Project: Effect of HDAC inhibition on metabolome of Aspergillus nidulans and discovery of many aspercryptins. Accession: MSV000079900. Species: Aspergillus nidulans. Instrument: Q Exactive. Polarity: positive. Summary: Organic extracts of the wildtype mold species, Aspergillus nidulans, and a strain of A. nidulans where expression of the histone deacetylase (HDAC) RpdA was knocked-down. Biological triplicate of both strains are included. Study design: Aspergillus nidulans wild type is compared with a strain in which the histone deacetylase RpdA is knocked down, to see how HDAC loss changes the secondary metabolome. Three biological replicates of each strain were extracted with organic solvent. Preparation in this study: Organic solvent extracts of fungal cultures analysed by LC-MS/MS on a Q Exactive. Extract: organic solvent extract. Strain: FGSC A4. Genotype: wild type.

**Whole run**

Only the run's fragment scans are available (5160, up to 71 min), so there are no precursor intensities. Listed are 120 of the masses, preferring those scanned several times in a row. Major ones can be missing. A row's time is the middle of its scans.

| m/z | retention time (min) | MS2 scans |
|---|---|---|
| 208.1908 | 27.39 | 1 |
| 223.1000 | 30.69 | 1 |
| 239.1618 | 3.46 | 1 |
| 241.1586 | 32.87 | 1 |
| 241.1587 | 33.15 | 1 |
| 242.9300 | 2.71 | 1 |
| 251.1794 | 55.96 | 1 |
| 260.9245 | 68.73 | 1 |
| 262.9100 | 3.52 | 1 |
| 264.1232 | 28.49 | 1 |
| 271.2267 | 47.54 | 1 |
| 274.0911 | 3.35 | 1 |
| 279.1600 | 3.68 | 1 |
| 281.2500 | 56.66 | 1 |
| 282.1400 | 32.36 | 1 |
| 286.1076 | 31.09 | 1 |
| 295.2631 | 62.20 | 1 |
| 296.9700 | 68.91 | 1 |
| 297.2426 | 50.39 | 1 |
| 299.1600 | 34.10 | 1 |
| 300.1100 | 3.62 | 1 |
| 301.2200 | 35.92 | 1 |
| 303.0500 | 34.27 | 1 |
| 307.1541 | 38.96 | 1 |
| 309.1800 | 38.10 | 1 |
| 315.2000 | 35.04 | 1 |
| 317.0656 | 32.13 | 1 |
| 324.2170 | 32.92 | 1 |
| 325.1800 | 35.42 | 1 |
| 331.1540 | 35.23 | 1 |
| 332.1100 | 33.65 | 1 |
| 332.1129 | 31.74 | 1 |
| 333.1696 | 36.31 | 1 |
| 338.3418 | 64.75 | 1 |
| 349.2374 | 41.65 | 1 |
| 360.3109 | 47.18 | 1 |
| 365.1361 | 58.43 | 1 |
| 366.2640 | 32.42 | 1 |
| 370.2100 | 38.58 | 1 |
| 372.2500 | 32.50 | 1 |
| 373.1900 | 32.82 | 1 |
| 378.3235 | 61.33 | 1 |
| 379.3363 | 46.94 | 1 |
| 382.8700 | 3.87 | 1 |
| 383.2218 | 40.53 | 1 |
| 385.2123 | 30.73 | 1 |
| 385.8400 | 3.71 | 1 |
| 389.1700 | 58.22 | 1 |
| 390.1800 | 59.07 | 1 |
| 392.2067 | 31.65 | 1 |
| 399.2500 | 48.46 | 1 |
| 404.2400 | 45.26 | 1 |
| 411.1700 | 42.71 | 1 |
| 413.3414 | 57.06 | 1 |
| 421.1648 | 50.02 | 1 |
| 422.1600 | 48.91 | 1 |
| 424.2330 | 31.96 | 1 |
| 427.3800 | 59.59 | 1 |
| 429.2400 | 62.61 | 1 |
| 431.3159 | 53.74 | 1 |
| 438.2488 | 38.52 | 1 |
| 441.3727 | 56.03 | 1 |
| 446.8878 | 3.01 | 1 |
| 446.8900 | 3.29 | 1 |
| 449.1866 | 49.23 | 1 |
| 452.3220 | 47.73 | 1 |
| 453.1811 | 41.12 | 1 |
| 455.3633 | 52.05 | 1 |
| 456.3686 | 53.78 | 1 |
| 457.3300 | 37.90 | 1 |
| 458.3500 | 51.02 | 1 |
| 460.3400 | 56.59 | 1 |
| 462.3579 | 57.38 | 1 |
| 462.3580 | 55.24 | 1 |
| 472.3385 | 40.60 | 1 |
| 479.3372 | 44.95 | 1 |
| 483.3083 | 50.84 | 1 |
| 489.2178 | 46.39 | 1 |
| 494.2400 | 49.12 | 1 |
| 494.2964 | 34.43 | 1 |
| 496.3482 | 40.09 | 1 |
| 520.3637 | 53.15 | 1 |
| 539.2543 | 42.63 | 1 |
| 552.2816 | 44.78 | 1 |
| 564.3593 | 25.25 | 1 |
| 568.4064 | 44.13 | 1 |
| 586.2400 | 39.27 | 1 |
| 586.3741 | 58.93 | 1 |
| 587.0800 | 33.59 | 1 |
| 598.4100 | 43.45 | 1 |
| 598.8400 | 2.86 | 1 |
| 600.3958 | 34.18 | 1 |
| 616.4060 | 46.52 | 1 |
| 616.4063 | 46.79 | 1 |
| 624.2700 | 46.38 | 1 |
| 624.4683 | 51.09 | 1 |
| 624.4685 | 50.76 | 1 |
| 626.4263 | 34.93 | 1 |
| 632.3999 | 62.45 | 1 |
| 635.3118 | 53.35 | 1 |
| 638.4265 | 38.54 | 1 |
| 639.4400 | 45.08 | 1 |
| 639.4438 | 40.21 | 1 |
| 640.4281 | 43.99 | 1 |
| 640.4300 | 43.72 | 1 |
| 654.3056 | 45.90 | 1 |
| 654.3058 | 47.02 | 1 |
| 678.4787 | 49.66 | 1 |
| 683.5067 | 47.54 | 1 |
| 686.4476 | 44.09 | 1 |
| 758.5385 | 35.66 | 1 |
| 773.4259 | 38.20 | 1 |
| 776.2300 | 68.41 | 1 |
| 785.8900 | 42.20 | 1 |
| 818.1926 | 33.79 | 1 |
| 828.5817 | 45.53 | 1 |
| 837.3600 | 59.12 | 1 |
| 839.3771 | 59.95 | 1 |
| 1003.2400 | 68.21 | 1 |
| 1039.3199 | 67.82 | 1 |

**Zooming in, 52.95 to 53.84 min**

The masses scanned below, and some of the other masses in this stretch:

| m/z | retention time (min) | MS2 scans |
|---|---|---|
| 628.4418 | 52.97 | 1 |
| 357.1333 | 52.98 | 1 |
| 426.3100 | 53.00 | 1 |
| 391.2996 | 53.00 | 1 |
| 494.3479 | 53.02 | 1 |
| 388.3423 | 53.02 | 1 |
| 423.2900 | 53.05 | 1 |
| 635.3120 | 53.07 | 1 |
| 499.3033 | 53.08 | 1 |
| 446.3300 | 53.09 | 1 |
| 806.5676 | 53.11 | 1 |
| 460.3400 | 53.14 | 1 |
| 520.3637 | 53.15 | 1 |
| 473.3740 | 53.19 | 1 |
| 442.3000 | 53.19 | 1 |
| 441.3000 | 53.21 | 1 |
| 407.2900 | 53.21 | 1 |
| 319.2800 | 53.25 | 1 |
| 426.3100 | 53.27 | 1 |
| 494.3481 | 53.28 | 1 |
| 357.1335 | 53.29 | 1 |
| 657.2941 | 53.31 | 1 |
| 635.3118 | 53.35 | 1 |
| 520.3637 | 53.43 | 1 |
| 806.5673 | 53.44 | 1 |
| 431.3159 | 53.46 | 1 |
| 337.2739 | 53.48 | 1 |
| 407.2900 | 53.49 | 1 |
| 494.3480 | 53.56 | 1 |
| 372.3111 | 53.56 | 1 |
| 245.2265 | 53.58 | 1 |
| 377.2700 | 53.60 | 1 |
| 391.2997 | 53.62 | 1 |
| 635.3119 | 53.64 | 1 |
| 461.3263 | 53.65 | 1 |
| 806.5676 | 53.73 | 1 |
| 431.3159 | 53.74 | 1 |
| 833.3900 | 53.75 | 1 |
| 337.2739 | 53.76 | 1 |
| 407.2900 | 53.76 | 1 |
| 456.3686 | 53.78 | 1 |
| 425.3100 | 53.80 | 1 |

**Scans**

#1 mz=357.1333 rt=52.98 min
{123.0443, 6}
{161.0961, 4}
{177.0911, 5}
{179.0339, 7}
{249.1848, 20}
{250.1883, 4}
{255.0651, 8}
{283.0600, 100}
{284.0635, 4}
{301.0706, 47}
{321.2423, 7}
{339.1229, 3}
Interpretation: C20H21O6+; most likely C20H20O6 as [M+H]+. No structure assigned. (p = 0.85)

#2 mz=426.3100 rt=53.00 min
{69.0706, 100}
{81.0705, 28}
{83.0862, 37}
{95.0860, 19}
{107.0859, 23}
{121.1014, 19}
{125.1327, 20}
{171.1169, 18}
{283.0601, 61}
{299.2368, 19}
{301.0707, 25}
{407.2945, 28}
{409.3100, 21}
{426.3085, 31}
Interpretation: Low-mass fragments fit 125.1327 C9H17+, 107.0859 C8H11+, 83.0862 C6H11+, 81.0705 C6H9+, 69.0706 C5H9+.

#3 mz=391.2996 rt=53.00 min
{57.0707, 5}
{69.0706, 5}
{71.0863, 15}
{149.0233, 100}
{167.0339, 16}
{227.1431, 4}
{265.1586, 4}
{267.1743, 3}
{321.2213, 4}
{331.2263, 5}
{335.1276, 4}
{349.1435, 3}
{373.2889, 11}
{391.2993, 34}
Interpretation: Losses from the precursor: H2O to 373.2889. The ion is C28H39O+. Another ion of the same compound would help confirm this. Much of the strong signal is not assigned to this ion.

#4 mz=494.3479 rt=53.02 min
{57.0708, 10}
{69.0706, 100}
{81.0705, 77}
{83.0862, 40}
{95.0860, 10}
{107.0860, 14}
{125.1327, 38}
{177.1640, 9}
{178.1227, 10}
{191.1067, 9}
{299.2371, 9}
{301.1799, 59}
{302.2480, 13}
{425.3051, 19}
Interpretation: C28H48NO6+; most likely C28H44O6 as [M+NH4]+. No structure assigned. (p = 0.83)

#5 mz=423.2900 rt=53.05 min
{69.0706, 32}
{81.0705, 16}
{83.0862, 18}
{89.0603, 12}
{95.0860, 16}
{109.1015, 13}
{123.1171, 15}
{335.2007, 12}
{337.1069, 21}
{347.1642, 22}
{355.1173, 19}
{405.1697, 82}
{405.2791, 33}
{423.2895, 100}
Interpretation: Ion formula probably C28H39O3+. (p = 0.83)

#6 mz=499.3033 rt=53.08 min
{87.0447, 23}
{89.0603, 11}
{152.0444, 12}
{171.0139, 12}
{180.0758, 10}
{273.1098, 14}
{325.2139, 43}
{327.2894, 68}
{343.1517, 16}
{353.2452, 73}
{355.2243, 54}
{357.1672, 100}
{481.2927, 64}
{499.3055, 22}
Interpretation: Comes out with scan 4, and together they fit one molecule, C28H44O6, as [M+NH4]+ there and [M+Na]+ here. So this ion is probably C28H44NaO6+.

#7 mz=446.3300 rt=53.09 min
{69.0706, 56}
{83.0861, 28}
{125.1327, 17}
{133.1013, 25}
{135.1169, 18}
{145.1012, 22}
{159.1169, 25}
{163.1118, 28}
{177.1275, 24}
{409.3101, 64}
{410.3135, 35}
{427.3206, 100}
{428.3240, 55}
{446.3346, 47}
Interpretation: Low-mass fragments fit 159.1169 C12H15+, 145.1012 C11H13+, 133.1013 C10H13+, 83.0861 C6H11+, 69.0706 C5H9+.

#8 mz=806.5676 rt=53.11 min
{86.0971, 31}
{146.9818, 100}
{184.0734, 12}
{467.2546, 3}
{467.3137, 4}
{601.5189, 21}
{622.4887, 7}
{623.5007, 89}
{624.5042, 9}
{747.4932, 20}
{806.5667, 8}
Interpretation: Ion formula probably C44H82NNaO8P+. (p = 0.63) Likely class: Glycerophospholipids.

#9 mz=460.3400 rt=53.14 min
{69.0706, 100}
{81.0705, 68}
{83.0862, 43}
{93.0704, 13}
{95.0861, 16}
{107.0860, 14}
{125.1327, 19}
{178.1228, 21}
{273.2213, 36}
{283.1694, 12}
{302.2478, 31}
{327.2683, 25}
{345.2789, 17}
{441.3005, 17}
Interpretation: Low-mass fragments fit 125.1327 C9H17+, 95.0861 C7H11+, 83.0862 C6H11+, 81.0705 C6H9+, 69.0706 C5H9+.

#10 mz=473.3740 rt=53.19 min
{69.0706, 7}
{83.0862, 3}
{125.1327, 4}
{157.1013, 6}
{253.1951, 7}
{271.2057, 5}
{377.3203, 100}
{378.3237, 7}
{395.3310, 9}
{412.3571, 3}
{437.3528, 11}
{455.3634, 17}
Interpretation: The ion is C29H49N2O3+. (p = 0.92) Likely class: Steroids and steroid derivatives.

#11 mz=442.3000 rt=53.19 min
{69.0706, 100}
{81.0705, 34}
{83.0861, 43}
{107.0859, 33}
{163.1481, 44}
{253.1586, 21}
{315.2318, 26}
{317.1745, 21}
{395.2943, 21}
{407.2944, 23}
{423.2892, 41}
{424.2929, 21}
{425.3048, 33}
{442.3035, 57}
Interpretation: Low-mass fragments fit 163.1481 C12H19+, 107.0859 C8H11+, 83.0861 C6H11+, 81.0705 C6H9+, 69.0706 C5H9+. Ranked ion formulas (unconfirmed): C20H44NO9+ 0.50.

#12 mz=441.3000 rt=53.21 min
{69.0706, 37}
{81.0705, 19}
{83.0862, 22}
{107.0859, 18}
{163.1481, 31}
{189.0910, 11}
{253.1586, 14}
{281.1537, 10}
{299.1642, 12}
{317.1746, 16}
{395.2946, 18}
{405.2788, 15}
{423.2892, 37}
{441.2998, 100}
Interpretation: The ion is C28H41O4+. (p = 0.99)

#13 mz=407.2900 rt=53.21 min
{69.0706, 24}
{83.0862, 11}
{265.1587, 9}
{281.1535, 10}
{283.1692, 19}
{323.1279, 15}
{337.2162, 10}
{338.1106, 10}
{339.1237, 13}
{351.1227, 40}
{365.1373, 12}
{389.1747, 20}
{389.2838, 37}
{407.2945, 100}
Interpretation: Low-mass fragments fit 83.0862 C6H11+, 69.0706 C5H9+.

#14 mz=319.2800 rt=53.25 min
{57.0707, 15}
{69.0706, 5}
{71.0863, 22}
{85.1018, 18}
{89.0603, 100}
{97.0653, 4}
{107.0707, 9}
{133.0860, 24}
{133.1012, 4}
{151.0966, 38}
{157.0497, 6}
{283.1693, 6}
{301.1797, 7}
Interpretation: Low-mass fragments fit 107.0707 C4H11O3+, 89.0603 C4H9O2+, 85.1018 C6H13+, 71.0863 C5H11+, 57.0707 C4H9+. Commonly read as 89.0603 (polyethylene glycol unit), though other structures fit.

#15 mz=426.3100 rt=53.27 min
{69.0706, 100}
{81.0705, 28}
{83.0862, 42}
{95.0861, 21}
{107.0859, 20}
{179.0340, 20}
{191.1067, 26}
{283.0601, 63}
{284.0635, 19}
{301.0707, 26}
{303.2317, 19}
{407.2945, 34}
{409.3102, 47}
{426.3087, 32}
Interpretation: Low-mass fragments fit 107.0859 C8H11+, 95.0861 C7H11+, 83.0862 C6H11+, 81.0705 C6H9+, 69.0706 C5H9+.

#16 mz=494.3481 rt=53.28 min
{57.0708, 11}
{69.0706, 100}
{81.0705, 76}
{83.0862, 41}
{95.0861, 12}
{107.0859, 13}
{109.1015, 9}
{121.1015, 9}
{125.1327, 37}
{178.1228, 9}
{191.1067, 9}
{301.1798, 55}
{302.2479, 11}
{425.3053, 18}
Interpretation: C28H48NO6+; most likely C28H44O6 as [M+NH4]+. No structure assigned. (p = 0.83)

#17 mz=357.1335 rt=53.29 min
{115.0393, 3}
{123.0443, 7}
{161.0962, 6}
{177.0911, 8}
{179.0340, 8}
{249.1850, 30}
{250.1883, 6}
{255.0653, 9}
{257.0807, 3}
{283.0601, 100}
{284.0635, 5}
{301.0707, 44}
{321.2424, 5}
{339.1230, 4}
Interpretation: Losses from the precursor: C4H8 to 301.0707. C20H21O6+; most likely C20H20O6 as [M+H]+. No structure assigned. (p = 0.85)

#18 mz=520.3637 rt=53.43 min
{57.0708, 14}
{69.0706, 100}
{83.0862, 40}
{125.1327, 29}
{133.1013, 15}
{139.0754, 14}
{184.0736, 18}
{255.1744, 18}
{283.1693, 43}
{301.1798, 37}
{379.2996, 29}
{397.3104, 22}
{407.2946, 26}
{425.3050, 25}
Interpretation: The ion is C30H50NO6+. (p = 1.00) Likely class: Steroids and steroid derivatives.

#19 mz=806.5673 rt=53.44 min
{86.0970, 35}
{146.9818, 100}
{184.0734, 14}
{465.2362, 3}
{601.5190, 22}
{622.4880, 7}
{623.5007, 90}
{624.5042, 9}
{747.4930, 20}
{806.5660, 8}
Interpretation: Ion formula probably C44H82NNaO8P+. (p = 0.63) Likely class: Glycerophospholipids.

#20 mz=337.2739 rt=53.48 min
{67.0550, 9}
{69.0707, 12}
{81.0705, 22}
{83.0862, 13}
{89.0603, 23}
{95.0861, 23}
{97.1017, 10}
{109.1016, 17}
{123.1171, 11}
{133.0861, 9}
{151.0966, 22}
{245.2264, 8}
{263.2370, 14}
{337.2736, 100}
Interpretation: The ion is C21H37O3+. (p = 0.99)

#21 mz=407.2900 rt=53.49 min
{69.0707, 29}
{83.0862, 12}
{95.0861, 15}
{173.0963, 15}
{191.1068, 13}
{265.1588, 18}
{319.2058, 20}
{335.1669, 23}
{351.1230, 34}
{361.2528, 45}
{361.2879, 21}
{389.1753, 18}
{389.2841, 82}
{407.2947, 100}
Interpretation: Low-mass fragments fit 95.0861 C7H11+, 83.0862 C6H11+, 69.0707 C5H9+.

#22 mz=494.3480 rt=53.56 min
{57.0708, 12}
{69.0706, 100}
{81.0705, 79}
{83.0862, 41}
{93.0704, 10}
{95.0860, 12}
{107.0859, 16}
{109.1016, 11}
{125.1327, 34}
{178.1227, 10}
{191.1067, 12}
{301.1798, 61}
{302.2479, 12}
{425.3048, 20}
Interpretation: C28H48NO6+; most likely C28H44O6 as [M+NH4]+. No structure assigned. (p = 0.83)

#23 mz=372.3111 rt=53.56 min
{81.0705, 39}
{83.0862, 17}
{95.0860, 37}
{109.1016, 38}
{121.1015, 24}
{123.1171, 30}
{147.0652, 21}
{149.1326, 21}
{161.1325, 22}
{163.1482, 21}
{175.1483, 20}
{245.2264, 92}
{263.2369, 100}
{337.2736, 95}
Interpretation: The ion is C21H42NO4+. (p = 1.00)

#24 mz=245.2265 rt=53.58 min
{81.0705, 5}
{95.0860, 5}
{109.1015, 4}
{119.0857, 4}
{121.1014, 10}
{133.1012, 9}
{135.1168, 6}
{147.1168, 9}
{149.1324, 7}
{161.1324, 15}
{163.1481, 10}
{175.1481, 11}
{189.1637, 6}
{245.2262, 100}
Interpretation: The ion is C18H29+. (p = 1.00)

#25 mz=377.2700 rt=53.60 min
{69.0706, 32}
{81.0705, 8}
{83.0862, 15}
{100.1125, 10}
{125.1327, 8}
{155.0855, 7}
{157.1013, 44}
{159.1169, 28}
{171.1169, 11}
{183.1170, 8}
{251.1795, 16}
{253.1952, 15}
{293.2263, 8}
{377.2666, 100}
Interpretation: Low-mass fragments fit 171.1169 C13H15+, 159.1169 C12H15+, 157.1013 C12H13+, 83.0862 C6H11+, 69.0706 C5H9+. Ranked ion formulas (unconfirmed): C24H33N4+ 0.52.

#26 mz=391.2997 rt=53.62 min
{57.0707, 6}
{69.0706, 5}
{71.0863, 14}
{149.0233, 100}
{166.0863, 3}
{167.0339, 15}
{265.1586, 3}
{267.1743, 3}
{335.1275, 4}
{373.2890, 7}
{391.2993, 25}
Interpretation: The ion is C28H39O+. Another ion of the same compound would help confirm this. Much of the strong signal is not assigned to this ion.

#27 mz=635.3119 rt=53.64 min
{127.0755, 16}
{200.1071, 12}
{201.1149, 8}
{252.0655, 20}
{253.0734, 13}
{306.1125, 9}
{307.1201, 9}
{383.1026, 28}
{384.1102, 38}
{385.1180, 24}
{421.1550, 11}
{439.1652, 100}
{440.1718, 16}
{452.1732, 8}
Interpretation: Low-mass fragments fit 127.0755 C7H11O2+. Ranked ion formulas (unconfirmed): C39H43N2O6+ 0.12.

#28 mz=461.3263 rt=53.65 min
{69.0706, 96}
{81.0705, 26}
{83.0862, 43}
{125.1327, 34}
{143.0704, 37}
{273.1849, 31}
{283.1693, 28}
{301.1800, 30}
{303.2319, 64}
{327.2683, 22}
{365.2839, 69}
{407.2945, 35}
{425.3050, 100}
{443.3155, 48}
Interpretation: The ion is C28H45O5+. (p = 0.99)

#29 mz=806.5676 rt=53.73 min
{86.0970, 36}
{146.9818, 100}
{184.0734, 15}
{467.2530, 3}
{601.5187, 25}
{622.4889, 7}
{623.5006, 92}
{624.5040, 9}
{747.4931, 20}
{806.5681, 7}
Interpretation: Ion formula probably C44H82NNaO8P+. (p = 0.63) Likely class: Glycerophospholipids.

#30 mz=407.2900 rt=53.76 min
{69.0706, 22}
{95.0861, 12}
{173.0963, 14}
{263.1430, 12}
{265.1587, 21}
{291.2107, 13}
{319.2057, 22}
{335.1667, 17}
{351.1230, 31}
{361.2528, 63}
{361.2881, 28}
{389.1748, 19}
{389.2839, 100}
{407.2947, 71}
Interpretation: Low-mass fragments fit 95.0861 C7H11+, 69.0706 C5H9+.

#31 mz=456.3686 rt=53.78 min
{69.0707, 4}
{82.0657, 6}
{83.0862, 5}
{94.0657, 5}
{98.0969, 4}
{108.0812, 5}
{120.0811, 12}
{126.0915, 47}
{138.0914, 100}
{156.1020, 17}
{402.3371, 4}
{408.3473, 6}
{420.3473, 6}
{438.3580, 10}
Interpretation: A weak lead: Cer 26:2;O4, C26H49NO5, [M+H]+. (p = 0.50)

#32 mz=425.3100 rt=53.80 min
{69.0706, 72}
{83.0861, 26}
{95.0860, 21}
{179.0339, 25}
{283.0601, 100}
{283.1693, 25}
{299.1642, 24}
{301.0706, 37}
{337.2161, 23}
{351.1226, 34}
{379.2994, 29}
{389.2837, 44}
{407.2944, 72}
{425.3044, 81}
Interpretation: Low-mass fragments fit 95.0860 C7H11+, 83.0861 C6H11+, 69.0706 C5H9+.

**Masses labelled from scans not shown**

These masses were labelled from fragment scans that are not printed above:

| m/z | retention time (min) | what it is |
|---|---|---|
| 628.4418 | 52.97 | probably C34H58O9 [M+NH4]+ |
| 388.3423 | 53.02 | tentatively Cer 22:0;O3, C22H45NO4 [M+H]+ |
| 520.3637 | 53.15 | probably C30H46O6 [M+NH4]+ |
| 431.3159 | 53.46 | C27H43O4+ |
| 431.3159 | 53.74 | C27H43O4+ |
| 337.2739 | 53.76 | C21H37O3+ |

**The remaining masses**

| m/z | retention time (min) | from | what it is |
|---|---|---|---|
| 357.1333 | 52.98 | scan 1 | probably C20H20O6 [M+H]+ |
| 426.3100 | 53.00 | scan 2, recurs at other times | unknown (perhaps background, or a peak's tail) |
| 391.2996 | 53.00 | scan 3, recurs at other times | probably C28H39O+ (the spectrum may be mixed) (perhaps background, or a peak's tail) |
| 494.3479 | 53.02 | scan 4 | probably C28H44O6 [M+NH4]+ |
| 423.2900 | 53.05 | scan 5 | tentatively C28H39O3+ |
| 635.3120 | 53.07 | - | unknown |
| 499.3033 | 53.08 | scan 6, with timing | probably [M+Na]+ of the molecule that gives 494.3479 (C28H44O6) |
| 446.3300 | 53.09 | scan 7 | unknown |
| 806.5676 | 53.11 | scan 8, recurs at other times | tentatively C44H82NNaO8P+ (perhaps background, or a peak's tail) |
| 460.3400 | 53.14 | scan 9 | unknown |
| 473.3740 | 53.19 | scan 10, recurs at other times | C29H49N2O3+ (perhaps background, or a peak's tail) |
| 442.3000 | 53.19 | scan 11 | unknown |
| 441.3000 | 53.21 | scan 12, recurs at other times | C28H41O4+ (perhaps background, or a peak's tail) |
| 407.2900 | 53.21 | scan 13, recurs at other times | unknown (perhaps background, or a peak's tail) |
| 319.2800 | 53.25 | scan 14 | unknown |
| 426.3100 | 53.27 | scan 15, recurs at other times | unknown (perhaps background, or a peak's tail) |
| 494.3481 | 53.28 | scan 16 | probably C28H44O6 [M+NH4]+ |
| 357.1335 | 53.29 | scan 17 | probably C20H20O6 [M+H]+ |
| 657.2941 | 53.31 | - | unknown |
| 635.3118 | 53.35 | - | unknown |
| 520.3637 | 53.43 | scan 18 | C30H50NO6+ |
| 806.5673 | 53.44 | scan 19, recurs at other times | tentatively C44H82NNaO8P+ (perhaps background, or a peak's tail) |
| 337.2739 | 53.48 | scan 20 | C21H37O3+ |
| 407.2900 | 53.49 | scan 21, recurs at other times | unknown (perhaps background, or a peak's tail) |
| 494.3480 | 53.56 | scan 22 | probably C28H44O6 [M+NH4]+ |
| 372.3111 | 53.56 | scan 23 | C21H42NO4+ |
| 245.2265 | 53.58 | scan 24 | C18H29+ |
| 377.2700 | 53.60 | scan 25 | unknown |
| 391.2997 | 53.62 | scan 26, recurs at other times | probably C28H39O+ (the spectrum may be mixed) (perhaps background, or a peak's tail) |
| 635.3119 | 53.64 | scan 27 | unknown |
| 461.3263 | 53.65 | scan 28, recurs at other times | C28H45O5+ (perhaps background, or a peak's tail) |
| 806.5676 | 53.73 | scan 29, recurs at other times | tentatively C44H82NNaO8P+ (perhaps background, or a peak's tail) |
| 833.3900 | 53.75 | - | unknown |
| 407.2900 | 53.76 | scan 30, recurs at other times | unknown (perhaps background, or a peak's tail) |
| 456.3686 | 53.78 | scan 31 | tentatively Cer 26:2;O4, C26H49NO5 [M+H]+ |
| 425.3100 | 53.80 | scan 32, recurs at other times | unknown (perhaps background, or a peak's tail) |

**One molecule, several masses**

- At 53.02 min, 2 masses probably come from one molecule, C28H44O6: 494.3479 [M+NH4]+ and 499.3033 [M+Na]+.